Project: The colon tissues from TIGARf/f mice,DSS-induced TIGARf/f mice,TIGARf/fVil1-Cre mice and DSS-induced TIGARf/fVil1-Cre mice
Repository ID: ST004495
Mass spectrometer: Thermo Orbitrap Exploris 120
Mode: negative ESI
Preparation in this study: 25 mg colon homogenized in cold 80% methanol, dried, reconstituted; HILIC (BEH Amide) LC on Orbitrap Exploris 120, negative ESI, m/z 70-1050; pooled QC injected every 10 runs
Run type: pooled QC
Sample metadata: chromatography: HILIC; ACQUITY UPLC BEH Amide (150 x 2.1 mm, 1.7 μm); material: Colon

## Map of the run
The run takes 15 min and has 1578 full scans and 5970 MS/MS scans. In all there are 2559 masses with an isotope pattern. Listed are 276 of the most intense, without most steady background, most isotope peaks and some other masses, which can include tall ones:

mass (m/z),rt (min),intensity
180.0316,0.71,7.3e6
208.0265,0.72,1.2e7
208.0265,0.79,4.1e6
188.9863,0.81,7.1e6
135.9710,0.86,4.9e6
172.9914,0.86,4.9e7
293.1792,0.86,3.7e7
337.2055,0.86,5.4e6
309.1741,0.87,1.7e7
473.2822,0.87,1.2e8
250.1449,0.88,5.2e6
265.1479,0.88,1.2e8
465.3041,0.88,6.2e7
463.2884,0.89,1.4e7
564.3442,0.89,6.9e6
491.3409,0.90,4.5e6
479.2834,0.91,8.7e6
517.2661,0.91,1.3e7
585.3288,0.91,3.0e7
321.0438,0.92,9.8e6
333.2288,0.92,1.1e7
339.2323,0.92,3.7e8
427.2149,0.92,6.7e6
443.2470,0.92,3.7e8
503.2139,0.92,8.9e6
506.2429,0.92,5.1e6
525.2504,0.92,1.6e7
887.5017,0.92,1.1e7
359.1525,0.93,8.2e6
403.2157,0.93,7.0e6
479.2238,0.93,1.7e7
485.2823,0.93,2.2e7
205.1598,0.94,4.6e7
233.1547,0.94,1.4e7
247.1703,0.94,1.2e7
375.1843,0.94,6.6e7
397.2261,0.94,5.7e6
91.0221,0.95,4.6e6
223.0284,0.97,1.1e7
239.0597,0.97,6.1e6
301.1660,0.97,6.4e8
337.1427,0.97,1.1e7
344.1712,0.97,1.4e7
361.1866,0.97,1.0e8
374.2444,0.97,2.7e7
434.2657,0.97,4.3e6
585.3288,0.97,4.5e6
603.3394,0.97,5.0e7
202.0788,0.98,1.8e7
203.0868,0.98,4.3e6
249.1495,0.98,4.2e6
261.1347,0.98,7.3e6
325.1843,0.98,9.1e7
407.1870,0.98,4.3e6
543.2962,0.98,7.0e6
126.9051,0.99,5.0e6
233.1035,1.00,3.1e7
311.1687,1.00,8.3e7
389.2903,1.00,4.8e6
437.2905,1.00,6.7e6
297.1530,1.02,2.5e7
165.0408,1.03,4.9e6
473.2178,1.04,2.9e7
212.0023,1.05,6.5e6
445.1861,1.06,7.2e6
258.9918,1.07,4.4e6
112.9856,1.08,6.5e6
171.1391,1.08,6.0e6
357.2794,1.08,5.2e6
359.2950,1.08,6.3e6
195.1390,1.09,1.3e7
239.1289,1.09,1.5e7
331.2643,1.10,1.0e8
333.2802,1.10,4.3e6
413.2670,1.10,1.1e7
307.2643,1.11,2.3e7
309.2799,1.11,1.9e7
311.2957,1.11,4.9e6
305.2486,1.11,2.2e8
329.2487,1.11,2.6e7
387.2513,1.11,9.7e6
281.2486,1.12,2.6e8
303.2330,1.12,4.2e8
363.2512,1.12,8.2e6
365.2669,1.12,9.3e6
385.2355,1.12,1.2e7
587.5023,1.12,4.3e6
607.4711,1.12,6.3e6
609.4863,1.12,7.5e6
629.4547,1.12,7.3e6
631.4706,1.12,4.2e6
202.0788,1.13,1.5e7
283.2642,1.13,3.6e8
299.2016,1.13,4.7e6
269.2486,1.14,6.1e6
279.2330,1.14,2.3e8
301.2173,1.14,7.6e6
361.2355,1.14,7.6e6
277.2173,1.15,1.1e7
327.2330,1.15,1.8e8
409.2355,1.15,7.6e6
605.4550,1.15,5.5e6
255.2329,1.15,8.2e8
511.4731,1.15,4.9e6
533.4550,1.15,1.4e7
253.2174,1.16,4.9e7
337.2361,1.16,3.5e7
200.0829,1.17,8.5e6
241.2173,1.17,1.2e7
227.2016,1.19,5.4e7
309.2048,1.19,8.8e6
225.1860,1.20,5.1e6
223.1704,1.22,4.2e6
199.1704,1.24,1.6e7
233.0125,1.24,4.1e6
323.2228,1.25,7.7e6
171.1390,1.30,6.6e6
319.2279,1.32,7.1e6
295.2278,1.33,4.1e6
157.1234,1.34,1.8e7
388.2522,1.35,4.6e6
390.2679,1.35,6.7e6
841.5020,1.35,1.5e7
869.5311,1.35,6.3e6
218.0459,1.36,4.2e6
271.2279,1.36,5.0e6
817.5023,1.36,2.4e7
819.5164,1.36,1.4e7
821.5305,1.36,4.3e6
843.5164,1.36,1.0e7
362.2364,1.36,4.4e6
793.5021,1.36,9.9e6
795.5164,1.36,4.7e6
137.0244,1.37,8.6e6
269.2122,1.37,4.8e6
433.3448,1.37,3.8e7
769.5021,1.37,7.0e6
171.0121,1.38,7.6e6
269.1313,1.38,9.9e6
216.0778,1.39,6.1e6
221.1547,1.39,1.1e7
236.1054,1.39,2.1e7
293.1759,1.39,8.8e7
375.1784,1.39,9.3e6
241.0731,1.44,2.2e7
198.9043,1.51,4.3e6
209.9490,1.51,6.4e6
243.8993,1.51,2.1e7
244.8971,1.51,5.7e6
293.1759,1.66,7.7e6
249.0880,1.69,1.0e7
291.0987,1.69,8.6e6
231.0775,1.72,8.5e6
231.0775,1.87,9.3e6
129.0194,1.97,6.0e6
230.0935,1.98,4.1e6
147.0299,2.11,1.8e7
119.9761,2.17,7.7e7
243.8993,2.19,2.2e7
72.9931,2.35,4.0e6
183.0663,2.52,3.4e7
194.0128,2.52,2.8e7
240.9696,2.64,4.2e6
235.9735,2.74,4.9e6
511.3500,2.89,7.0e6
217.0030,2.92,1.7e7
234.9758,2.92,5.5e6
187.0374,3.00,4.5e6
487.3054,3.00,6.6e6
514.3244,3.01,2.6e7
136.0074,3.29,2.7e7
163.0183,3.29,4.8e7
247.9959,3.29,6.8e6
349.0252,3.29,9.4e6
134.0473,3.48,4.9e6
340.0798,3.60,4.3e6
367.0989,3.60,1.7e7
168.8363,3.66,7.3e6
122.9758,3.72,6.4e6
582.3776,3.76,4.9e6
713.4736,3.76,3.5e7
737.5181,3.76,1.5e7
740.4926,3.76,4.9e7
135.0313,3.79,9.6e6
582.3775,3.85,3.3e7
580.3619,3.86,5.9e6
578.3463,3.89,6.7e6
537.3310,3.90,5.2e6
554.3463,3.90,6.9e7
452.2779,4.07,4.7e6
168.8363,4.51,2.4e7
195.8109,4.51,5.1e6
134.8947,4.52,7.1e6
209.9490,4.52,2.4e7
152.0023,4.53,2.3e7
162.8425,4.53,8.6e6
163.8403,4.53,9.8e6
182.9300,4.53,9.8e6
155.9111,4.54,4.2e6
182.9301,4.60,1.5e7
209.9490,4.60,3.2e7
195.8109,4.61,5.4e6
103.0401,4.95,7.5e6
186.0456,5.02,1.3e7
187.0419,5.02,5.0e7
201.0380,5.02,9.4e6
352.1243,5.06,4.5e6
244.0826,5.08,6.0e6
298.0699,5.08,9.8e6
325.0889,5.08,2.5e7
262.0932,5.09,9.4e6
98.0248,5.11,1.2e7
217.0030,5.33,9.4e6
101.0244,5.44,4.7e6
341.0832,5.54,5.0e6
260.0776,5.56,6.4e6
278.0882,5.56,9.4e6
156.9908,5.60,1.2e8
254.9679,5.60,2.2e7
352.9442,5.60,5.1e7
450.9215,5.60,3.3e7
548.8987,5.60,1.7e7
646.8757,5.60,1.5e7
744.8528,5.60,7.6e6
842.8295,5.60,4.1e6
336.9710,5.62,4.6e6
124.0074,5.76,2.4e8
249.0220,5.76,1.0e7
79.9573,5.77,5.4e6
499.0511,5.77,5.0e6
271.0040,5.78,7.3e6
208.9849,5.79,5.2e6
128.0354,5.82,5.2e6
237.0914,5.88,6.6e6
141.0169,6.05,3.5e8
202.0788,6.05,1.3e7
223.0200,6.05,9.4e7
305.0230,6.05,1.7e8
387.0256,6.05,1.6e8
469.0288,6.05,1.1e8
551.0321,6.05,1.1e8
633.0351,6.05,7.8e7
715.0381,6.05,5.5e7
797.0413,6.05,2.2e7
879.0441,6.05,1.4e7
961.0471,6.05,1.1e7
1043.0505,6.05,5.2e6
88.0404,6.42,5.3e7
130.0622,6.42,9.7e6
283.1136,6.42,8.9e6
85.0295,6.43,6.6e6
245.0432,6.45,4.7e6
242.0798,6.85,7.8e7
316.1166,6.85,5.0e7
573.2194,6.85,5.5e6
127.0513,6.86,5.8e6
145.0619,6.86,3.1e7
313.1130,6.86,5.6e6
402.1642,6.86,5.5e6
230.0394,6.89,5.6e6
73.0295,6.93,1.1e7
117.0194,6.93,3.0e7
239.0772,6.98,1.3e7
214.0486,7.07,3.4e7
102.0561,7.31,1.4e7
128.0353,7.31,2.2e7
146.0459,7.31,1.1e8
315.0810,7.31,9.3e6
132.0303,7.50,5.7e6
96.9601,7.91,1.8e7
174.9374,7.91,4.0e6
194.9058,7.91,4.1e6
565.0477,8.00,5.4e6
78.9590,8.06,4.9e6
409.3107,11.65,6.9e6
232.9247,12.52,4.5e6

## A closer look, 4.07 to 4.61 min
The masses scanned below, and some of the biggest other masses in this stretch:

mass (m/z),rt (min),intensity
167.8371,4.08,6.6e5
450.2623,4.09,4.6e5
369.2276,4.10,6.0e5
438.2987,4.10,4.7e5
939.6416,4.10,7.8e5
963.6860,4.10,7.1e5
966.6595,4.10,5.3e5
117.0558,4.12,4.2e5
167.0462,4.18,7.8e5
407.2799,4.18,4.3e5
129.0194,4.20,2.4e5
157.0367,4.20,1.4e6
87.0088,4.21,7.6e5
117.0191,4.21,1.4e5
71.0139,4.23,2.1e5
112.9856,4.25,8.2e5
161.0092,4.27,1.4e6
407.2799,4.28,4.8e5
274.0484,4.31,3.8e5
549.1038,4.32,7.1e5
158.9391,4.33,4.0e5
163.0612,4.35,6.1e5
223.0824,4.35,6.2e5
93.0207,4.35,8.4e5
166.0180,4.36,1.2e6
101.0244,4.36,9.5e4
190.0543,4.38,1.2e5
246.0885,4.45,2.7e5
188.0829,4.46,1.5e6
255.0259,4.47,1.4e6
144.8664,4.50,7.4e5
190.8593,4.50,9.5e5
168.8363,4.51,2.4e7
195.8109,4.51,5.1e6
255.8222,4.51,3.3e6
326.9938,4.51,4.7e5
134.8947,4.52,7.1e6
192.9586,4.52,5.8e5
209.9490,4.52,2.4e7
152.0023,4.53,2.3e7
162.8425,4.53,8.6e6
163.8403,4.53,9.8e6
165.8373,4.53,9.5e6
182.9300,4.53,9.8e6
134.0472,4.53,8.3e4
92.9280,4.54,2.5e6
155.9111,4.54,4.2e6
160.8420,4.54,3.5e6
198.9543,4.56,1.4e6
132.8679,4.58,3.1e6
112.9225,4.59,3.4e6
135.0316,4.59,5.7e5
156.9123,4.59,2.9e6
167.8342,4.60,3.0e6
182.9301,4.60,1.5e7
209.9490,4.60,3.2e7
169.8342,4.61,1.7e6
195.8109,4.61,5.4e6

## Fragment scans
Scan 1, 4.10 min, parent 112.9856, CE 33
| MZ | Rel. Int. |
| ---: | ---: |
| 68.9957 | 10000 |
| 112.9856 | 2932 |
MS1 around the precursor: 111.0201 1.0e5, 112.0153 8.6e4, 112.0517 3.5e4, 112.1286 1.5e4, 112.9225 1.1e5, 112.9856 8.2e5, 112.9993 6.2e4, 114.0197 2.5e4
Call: [M-H]- of C2HF3O2; best candidate, uncertain: Trifluoroacetic acid, O=C(O)C(F)(F)F. (p = 0.54).
Chance of each structure for C2HF3O2 [M-H]-: 54% Trifluoroacetic acid, O=C(O)C(F)(F)F; 46% something else
Fragment ions: 68.9957: CF3- loss of CO2; 112.9856: C2F3O2- precursor

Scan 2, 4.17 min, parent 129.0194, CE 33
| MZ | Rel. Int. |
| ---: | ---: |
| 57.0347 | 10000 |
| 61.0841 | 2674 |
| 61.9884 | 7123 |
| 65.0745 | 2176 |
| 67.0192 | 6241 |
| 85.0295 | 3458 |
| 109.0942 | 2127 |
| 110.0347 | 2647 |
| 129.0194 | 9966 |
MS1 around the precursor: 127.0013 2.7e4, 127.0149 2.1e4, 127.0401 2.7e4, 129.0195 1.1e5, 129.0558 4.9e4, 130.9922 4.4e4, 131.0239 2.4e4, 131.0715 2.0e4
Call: Ion formula C5H5O4-; adduct and structure open. A better scan would help confirm this. (p = 0.98).
Fragment ions: 57.0347: C3H5O- loss of C2O3; 67.0192: C4H3O- loss of CH2O3; 85.0295: C4H5O2- loss of CO2; 129.0194: C5H5O4- precursor

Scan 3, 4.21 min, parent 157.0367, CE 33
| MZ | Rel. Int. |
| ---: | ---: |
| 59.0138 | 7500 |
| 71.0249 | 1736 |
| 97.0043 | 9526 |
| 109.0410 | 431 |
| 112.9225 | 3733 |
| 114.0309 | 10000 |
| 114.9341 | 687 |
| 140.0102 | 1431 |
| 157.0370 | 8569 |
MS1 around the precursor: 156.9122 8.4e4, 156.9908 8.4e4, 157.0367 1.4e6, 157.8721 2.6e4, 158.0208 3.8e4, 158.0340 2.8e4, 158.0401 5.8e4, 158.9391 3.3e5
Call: [M-H]- of C4H6N4O3, probably Allantoin, NC(=O)NC1N=C(O)N=C1O. (p = 0.80).
Chance of each structure for C4H6N4O3 [M-H]-: 80% Allantoin, NC(=O)NC1N=C(O)N=C1O; 3% (5-hydroxy-2-oxo-1H-imidazol-3-yl)urea, NC(=O)Nn1cc(O)[nH]c1=O; 17% something else
Fragment ions: 59.0138: C2H3O2- loss of C2H2N4O; 71.0249: C2H3N2O- loss of C2H2N2O2; 97.0043: C3HN2O2- loss of CH4N2O; 114.0309: C3H4N3O2- loss of HNCO; 140.0102: C4H2N3O3- loss of NH3; 157.0370: C4H5N4O3- precursor

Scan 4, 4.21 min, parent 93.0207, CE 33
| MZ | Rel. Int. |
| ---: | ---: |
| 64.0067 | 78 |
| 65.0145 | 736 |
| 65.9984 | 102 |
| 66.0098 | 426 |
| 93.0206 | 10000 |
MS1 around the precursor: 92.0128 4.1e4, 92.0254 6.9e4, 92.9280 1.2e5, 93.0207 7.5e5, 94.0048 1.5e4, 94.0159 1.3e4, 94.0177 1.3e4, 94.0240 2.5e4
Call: C3HN4-; most likely C3H2N4 as [M-H]-. No structure assigned.

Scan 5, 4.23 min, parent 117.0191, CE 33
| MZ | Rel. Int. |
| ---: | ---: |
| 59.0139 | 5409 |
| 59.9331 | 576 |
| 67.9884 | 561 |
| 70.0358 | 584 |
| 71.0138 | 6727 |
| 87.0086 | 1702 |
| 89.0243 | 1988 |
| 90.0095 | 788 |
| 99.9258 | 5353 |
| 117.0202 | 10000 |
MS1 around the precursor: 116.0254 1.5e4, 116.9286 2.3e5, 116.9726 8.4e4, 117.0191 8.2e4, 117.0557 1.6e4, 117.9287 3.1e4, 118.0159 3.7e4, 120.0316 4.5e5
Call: Ion formula C4H5O4-; adduct and structure open. (p = 0.99).
Fragment ions: 59.0139: C2H3O2- loss of C2H2O2; 71.0138: C3H3O2- loss of CH2O2; 87.0086: C3H3O3- loss of CH2O; 89.0243: C3H5O3- loss of CO; 117.0202: C4H5O4- precursor

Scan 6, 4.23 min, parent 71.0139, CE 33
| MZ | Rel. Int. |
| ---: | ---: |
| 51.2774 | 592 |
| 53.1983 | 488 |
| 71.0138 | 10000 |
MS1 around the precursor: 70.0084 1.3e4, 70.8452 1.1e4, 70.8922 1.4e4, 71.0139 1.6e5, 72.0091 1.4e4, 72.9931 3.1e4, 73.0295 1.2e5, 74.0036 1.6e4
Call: Ion formula C3H3O2-; adduct and structure open. Another ion of the same compound would help confirm this.

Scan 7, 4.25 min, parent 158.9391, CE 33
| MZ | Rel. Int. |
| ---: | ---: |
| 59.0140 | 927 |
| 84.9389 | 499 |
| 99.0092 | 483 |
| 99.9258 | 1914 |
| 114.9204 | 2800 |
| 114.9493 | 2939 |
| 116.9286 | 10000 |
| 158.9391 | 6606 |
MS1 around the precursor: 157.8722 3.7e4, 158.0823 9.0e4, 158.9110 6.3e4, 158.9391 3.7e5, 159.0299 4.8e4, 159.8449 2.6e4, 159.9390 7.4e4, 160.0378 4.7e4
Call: Reads as inorganic or metal-containing ion. (p = 0.80)

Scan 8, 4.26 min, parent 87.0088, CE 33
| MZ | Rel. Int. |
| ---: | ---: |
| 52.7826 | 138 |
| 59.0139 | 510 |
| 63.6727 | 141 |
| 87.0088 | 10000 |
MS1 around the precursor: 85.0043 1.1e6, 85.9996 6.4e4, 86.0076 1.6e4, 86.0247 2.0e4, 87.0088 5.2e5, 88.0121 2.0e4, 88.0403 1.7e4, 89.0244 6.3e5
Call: C3H3O3-; most likely C3H4O3 as [M-H]-. No structure assigned. A better scan would help confirm this. (p = 0.89).
Chance of each structure for C3H4O3 [M-H]-: 23% Pyruvic acid, CC(=O)C(=O)O; 77% something else
Fragment ions: 59.0139: C2H3O2- loss of CO; 87.0088: C3H3O3- precursor

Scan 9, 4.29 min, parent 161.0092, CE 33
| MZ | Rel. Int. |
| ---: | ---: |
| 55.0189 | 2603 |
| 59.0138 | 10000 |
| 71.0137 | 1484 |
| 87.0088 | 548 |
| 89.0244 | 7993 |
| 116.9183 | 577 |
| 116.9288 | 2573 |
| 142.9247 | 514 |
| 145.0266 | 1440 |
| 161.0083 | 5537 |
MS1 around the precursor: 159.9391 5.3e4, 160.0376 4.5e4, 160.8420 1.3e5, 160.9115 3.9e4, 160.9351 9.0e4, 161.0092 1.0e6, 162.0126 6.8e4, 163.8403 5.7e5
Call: Ion formula C5H5O6-; adduct and structure open. (p = 0.99).
Fragment ions: 55.0189: C3H3O-; 59.0138: C2H3O2-; 71.0137: C3H3O2- loss of C2H2O4; 87.0088: C3H3O3- loss of C2H2O3; 89.0244: C3H5O3- loss of C2O3; 161.0083: C5H5O6- precursor

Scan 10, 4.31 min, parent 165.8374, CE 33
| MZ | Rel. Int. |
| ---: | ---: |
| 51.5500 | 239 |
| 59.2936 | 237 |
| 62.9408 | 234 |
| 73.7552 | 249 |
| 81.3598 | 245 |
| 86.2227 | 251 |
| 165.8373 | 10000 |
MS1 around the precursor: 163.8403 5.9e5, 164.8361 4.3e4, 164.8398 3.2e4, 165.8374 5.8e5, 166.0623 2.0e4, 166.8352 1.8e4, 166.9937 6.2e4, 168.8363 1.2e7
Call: Reads as inorganic or metal-containing ion. A better scan would help confirm this. (p = 0.78)

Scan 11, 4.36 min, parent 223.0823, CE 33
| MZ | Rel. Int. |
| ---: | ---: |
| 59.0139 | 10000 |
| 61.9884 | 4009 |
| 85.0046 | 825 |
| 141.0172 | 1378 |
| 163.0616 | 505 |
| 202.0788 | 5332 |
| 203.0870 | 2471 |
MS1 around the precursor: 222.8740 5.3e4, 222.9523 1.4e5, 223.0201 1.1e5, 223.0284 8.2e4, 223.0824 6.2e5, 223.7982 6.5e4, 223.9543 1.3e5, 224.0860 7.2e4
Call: Tentative composition C8H15O7-. Another ion of the same compound would help confirm this.

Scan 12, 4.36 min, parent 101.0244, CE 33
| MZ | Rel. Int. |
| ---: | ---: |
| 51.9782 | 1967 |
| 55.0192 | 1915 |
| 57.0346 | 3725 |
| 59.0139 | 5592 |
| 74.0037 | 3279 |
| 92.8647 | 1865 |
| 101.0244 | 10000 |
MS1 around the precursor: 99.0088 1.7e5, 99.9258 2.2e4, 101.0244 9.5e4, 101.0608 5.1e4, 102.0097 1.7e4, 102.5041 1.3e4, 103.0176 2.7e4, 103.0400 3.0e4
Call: Ion formula C4H5O3-; adduct and structure open. (p = 1.00).
Fragment ions: 55.0192: C3H3O- loss of CH2O2; 57.0346: C3H5O- loss of CO2; 59.0139: C2H3O2- loss of C2H2O; 101.0244: C4H5O3- precursor

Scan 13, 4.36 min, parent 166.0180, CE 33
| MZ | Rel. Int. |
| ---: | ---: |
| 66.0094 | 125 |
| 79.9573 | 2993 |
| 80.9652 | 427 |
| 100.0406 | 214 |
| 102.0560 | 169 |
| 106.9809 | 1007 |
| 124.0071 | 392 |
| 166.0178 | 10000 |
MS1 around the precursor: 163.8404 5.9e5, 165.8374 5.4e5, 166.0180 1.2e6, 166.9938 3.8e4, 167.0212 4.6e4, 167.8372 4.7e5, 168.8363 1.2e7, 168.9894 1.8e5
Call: Reads as inorganic or metal-containing ion. (p = 0.80)

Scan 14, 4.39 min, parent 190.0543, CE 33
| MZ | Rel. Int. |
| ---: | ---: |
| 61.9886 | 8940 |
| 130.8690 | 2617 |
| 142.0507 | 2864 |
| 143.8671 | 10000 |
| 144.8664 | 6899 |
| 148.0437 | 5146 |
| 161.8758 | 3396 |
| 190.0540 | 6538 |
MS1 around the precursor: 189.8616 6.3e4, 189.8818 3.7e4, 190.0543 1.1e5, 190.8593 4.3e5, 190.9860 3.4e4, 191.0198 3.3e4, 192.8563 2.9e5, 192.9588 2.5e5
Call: Ion formula C7H12NO3S-; adduct and structure open.

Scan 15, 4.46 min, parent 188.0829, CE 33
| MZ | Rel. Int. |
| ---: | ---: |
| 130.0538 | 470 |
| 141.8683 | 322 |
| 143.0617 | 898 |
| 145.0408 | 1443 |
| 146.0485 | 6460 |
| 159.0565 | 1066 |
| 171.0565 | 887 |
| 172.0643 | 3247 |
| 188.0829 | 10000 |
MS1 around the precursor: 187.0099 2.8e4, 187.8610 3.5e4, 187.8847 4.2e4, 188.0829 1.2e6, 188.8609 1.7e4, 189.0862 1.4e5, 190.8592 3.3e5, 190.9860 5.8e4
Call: C10H10N3O-; most likely C10H11N3O as [M-H]-. No structure assigned. (p = 0.98).
Chance of each structure for C10H11N3O [M-H]-: 10% 5-(3-aminoprop-1-enyl)-1,3-dihydrobenzimidazol-2-one, NCC=Cc1ccc2[nH]c(=O)[nH]c2c1; 4% NC1Cc2cccc3[nH]c(=O)n(c23)C1; 86% something else
Fragment ions: 143.0617: C9H7N2- loss of CH3NO; 145.0408: C8H5N2O- loss of C2H5N; 146.0485: C8H6N2O-•; 159.0565: C9H7N2O- loss of CH3N; 171.0565: C10H7N2O- loss of NH3; 172.0643: C10H8N2O-•; 188.0829: C10H10N3O- precursor

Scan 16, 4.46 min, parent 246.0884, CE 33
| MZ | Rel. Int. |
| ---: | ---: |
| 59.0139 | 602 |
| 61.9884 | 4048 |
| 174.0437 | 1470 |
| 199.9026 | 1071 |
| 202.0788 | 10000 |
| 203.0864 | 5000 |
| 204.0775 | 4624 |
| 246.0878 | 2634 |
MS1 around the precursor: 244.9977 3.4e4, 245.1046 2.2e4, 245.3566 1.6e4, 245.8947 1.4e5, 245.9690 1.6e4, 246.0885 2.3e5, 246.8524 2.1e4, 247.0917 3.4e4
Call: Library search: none. No formula scored well. Mass differences fit C2H2O to 204.0775. Low-mass fragments fit 59.0139 C2H3O2-.

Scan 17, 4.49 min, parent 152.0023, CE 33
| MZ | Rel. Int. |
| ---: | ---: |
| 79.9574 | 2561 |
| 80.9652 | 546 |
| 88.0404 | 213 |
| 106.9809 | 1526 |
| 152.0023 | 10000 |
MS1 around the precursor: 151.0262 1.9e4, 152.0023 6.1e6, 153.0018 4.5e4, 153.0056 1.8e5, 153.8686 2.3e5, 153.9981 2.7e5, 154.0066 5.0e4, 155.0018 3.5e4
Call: C3H6NO4S-; most likely C3H7NO4S as [M-H]-. No structure assigned. (p = 1.00). Class: Organic sulfonic acids and derivatives.
Chance of each structure for C3H7NO4S [M-H]-: 19% 2-formamidoethanesulfonic acid, O=CNCCS(=O)(=O)O (in silico); 81% something else
Fragment ions: 80.9652: HO3S- loss of C3H5NO; 88.0404: C3H6NO2- loss of O2S; 106.9809: C2H3O3S- loss of CH3NO; 152.0023: C3H6NO4S- precursor

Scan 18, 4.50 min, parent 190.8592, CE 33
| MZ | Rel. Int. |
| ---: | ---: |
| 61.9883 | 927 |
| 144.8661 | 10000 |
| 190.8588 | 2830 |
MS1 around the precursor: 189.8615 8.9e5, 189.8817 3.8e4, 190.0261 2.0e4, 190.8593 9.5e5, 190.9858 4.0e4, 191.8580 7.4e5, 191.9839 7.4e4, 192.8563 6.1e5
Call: Reads as inorganic or metal-containing ion. (p = 0.80)

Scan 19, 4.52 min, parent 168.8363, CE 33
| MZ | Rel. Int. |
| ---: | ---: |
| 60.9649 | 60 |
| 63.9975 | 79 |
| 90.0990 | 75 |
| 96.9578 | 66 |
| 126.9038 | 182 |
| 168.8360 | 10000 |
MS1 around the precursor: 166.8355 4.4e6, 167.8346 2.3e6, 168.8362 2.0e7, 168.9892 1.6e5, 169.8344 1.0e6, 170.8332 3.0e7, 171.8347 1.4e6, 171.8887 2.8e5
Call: Reads as inorganic or metal-containing ion. (p = 0.65)

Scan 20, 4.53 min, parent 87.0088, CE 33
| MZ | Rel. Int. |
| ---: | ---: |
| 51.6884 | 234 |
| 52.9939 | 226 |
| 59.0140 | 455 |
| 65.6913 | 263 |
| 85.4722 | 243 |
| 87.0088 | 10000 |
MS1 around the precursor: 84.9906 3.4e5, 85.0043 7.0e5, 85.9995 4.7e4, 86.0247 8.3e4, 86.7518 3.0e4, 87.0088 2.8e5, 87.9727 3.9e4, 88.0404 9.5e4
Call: Ion formula C3H3O3-; adduct and structure open. A better scan would help confirm this.

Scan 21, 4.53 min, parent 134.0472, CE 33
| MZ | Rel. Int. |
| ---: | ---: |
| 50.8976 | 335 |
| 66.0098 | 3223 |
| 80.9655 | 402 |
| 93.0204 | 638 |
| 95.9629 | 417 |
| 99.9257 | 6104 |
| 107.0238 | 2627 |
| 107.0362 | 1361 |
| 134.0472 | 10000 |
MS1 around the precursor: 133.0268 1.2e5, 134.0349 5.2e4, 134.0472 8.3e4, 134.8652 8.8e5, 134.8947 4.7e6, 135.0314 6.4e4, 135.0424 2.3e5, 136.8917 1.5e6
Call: Ion formula C5H4N5-; adduct and structure open. (p = 1.00).
Fragment ions: 107.0362: C4H3N4- loss of HCN; 134.0472: C5H4N5- precursor

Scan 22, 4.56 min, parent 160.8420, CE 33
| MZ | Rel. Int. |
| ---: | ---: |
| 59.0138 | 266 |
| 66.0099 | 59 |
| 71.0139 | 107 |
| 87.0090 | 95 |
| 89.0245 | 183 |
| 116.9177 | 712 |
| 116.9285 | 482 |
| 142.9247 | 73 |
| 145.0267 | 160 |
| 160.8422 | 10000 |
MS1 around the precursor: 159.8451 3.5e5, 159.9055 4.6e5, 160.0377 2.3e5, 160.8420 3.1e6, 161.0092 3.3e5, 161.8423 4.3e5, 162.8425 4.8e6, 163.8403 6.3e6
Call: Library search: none. No formula scored well.

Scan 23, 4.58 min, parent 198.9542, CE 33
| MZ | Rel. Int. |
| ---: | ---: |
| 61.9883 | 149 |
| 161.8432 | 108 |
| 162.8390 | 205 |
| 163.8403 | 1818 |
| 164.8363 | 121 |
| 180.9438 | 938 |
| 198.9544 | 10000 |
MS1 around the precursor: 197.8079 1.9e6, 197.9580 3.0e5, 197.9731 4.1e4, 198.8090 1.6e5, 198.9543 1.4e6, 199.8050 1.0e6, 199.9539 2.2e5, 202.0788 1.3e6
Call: Reads as inorganic or metal-containing ion. (p = 0.80)

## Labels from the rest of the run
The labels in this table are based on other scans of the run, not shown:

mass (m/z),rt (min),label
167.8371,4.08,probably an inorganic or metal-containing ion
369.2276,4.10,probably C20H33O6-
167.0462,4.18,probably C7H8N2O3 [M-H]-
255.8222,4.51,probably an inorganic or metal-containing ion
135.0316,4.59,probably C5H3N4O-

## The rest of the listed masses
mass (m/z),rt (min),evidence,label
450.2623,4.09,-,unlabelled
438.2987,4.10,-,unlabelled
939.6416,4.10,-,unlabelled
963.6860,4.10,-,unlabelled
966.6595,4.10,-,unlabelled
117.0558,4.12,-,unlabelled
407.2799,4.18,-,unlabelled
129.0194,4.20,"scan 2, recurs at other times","probably C5H5O4- (perhaps background, or a peak's tail)"
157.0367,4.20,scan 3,"likely Allantoin, C4H6N4O3 [M-H]-"
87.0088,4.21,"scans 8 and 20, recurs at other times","probably C3H4O3 [M-H]- (perhaps background, or a peak's tail)"
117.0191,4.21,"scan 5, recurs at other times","C4H5O4- (perhaps background, or a peak's tail)"
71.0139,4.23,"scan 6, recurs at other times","probably C3H3O2- (perhaps background, or a peak's tail)"
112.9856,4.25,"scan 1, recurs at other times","tentatively Trifluoroacetic acid, C2HF3O2 [M-H]-, usually a lab contaminant (perhaps background, or a peak's tail)"
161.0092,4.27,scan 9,C5H5O6-
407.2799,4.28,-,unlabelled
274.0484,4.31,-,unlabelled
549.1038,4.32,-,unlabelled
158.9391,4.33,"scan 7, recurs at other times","probably an inorganic or metal-containing ion (perhaps background, or a peak's tail)"
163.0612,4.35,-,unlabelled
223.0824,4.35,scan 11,tentatively C8H15O7-
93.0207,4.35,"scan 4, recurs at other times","probably C3H2N4 [M-H]- (perhaps background, or a peak's tail)"
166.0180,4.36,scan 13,probably an inorganic or metal-containing ion
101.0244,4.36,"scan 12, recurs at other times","C4H5O3- (perhaps background, or a peak's tail)"
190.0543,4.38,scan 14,probably C7H12NO3S-
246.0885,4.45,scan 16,unlabelled
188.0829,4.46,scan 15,probably C10H11N3O [M-H]-
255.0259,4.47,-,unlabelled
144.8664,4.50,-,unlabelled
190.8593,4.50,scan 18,probably an inorganic or metal-containing ion
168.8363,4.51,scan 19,probably an inorganic or metal-containing ion
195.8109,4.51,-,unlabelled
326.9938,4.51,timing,probably [2M+Na-2H]- of the molecule that gives 152.0023 (C3H7NO4S)
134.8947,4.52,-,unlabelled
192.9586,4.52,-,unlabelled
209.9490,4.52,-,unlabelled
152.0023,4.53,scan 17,probably C3H7NO4S [M-H]-
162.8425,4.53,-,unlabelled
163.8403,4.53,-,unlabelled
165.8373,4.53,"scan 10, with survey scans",probably an isotope peak of 163.8403
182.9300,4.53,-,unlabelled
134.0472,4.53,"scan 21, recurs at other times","C5H4N5- (perhaps background, or a peak's tail)"
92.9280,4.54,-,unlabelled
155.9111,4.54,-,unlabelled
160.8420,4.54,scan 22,unlabelled
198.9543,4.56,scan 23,probably an inorganic or metal-containing ion
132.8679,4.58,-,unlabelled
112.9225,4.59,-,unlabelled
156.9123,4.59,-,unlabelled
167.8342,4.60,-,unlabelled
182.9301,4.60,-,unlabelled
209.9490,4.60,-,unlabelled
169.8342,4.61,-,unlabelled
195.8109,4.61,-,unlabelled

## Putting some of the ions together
- At 4.53 min, 2 masses probably come from one molecule, C3H7NO4S: 152.0023 [M-H]- and 326.9938 [2M+Na-2H]-.